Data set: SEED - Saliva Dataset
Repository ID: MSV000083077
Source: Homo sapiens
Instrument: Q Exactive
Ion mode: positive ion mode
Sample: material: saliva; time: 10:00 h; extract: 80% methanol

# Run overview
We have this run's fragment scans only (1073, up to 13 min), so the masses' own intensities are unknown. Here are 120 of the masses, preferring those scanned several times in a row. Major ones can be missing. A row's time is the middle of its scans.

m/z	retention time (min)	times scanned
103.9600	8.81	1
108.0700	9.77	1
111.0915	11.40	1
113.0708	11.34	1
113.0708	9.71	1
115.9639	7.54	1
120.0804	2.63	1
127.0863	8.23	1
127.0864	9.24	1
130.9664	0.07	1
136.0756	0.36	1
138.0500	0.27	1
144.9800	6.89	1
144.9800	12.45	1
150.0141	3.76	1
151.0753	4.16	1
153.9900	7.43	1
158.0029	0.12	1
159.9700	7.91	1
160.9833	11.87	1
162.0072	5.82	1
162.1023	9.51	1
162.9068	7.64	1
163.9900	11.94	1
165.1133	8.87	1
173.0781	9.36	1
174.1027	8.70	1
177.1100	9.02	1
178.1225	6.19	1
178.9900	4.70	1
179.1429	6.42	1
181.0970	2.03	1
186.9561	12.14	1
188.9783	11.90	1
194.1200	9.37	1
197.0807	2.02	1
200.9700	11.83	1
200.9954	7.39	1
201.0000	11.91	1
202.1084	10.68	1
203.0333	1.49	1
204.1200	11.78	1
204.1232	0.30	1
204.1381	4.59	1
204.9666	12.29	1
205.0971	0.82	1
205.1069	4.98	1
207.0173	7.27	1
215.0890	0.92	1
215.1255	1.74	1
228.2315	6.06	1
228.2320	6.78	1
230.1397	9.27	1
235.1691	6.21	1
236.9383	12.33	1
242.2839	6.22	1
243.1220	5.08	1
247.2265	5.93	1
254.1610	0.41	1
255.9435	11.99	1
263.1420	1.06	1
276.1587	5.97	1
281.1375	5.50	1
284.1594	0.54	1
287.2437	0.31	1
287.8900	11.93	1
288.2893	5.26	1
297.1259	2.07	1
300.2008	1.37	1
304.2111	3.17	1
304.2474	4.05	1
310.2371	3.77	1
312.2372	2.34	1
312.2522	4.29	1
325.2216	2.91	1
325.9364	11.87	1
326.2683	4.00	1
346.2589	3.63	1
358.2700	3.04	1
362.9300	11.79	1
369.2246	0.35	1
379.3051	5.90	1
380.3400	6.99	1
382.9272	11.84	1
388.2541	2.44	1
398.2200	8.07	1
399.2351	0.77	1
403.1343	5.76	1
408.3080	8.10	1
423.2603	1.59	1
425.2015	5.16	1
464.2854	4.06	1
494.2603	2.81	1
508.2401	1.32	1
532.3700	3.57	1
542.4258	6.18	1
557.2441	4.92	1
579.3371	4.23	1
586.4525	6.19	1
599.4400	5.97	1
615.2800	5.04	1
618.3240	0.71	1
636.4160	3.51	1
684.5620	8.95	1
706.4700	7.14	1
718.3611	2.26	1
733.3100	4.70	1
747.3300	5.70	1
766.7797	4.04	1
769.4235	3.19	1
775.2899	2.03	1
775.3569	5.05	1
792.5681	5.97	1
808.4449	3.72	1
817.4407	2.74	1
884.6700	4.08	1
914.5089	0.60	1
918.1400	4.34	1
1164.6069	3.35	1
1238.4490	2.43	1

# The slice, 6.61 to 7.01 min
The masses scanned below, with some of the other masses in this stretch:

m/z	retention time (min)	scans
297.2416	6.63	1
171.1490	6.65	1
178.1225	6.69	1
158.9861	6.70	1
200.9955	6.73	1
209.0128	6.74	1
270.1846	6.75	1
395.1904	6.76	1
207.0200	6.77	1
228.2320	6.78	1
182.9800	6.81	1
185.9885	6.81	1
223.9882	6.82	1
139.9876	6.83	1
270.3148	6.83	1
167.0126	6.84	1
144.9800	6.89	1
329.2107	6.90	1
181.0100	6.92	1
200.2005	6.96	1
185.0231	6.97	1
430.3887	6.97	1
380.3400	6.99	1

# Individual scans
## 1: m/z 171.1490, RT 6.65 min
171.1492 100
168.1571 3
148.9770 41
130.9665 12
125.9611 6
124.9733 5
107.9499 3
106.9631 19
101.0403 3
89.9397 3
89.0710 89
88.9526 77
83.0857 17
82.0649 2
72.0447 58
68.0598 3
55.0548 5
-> C9H19N2O+; most likely C9H18N2O as [M+H]+. No structure assigned.
Peaks: m/z 55.0548 C4H7+; m/z 72.0447 C3H6NO+; m/z 83.0857 C6H11+; m/z 89.0710 C3H9N2O+; m/z 171.1492 C9H19N2O+ precursor
Structure candidates for C9H18N2O [M+H]+, most likely first: 3-Cyclohexyl-1,1-dimethylurea, CN(C)C(=O)NC1CCCCC1, p=31%; 1-Cyclohexyl-3-ethylurea, CCNC(=O)NC1CCCCC1, p=4%; none of these, p=65%

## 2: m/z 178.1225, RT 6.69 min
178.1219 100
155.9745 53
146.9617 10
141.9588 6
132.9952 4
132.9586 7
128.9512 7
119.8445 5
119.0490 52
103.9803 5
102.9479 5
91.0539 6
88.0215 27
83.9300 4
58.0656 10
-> Composition C11H16NO+; not identified further.

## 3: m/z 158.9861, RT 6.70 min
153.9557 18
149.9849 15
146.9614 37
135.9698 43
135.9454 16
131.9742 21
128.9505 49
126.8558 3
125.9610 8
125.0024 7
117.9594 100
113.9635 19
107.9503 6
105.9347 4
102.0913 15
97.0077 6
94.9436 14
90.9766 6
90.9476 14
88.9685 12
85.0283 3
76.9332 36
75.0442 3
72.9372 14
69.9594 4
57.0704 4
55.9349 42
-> Likely inorganic or metal-containing ion.

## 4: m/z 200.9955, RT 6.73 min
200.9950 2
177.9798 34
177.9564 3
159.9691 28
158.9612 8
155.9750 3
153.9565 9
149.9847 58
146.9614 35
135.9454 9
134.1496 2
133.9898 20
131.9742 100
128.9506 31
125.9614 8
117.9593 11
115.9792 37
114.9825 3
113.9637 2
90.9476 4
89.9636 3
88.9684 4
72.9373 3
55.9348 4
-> Likely inorganic or metal-containing ion.

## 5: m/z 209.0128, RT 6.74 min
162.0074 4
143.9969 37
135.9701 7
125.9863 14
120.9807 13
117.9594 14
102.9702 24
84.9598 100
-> Likely inorganic or metal-containing ion.

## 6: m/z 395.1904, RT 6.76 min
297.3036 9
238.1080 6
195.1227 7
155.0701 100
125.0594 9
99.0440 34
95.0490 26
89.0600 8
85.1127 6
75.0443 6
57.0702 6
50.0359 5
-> C17H31O10+; most likely C17H30O10 as [M+H]+. No structure assigned. A better scan would help confirm this.
Peaks: m/z 57.0702 C4H9+; m/z 75.0443 C3H7O2+; m/z 89.0600 C4H9O2+; m/z 95.0490 C6H7O+; m/z 99.0440 C5H7O2+; m/z 125.0594 C7H9O2+; m/z 155.0701 C8H11O3+; m/z 195.1227 C8H19O5+
Structure candidates for C17H30O10 [M+H]+, most likely first: COCC1OC(OC2C3COC(O3)C(OC)C2OC)C(OC)C(OC)C1O (in silico), p=8%; COCC1OC(OC2C3COC(O3)C(O)C2OC)C(OC)C(OC)C1OC (in silico), p=3%; COCC1OC(OC2C=C(OC)C(O)OC2CO)C(OC)C(OC)C1OC, p=3%; none of these, p=86%

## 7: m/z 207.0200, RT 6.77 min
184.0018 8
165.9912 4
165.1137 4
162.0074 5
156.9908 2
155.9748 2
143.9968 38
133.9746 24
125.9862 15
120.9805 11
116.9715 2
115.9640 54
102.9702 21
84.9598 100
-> Likely inorganic or metal-containing ion.

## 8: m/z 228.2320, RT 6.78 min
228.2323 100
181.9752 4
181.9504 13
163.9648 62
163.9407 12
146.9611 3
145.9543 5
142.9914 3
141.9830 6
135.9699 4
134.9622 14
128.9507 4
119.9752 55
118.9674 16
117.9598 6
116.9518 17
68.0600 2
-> Likely inorganic or metal-containing ion.

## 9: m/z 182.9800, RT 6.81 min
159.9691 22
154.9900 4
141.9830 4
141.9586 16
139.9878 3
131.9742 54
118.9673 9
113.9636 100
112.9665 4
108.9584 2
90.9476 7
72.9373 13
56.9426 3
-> Likely inorganic or metal-containing ion.

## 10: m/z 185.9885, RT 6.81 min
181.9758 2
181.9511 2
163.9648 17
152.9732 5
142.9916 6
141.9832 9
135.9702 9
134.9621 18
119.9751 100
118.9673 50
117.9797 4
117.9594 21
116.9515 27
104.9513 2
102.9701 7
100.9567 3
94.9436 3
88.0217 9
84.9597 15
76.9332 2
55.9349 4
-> Likely inorganic or metal-containing ion.

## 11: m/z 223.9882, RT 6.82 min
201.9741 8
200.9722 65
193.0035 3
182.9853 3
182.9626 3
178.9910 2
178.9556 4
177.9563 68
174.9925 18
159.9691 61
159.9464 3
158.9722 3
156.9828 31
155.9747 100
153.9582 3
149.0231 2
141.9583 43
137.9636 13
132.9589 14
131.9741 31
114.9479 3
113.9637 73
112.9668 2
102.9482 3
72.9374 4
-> Likely inorganic or metal-containing ion.

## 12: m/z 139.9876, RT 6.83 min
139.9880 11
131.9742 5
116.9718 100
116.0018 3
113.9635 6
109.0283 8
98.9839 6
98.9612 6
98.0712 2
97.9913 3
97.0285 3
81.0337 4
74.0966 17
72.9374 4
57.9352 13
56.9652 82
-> Likely inorganic or metal-containing ion.

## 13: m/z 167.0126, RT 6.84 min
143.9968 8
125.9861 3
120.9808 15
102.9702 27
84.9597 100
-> Likely inorganic or metal-containing ion.

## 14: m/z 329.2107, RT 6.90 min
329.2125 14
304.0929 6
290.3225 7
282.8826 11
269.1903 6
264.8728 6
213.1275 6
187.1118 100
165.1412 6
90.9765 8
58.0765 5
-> C21H29O3+; most likely C21H28O3 as [M+H]+. No structure assigned. Class: Prenol lipids. A better scan would help confirm this.
Peaks: m/z 187.1118 C13H15O+; m/z 213.1275 C15H17O+; m/z 269.1903 C19H25O+; m/z 329.2125 C21H29O3+ precursor
Structure candidates for C21H28O3 [M+H]+, most likely first: methyl 7-oxodehydroabietate, COC(=O)C1(C)CCCC2(C)c3ccc(C(C)C)cc3C(=O)CC12, p=44%; COC(=O)C1(C)CCCC2(C)c3cc(O)c(C(C)C)cc3C=CC12, p=9%; C=C(C)c1cc(O)cc2c1CCC1C(C)(C(=O)OC)CCCC21C, p=8%; none of these, p=39%

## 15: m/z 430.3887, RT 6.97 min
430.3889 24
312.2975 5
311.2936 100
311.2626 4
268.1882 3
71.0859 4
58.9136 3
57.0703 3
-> Composition C25H52NO4+; not identified further. Class: Fatty Acyls.
Peaks: m/z 311.2936 C20H39O2+; m/z 430.3889 C25H52NO4+ precursor
Structure candidates for C25H52NO4 [M]+, most likely first: bis(2-hydroxyethyl)-methyl-(2-octadecanoyloxyethyl)azanium, CCCCCCCCCCCCCCCCCC(=O)OCC[N+](C)(CCO)CCO, p=36%; none of these, p=64%

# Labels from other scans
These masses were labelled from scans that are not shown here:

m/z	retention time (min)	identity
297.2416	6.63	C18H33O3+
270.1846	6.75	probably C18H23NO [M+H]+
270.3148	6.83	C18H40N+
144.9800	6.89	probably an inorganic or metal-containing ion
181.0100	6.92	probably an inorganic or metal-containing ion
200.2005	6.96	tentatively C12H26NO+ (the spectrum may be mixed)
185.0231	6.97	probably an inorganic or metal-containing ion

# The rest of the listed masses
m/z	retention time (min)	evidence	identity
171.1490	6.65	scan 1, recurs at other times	probably C9H18N2O [M+H]+ (perhaps background, or a peak's tail)
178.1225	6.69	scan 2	probably C11H16NO+
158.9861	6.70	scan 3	probably an inorganic or metal-containing ion
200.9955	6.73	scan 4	probably an inorganic or metal-containing ion
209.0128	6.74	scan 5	probably an inorganic or metal-containing ion
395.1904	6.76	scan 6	probably C17H30O10 [M+H]+
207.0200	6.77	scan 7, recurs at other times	probably an inorganic or metal-containing ion (perhaps background, or a peak's tail)
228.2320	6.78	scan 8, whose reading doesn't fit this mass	no label
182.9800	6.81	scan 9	probably an inorganic or metal-containing ion
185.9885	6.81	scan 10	probably an inorganic or metal-containing ion
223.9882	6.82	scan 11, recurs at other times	probably an inorganic or metal-containing ion (perhaps background, or a peak's tail)
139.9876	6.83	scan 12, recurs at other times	probably an inorganic or metal-containing ion (perhaps background, or a peak's tail)
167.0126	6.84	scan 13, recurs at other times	probably an inorganic or metal-containing ion (perhaps background, or a peak's tail)
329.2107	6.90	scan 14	probably C21H28O3 [M+H]+
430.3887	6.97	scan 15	C25H52NO4+
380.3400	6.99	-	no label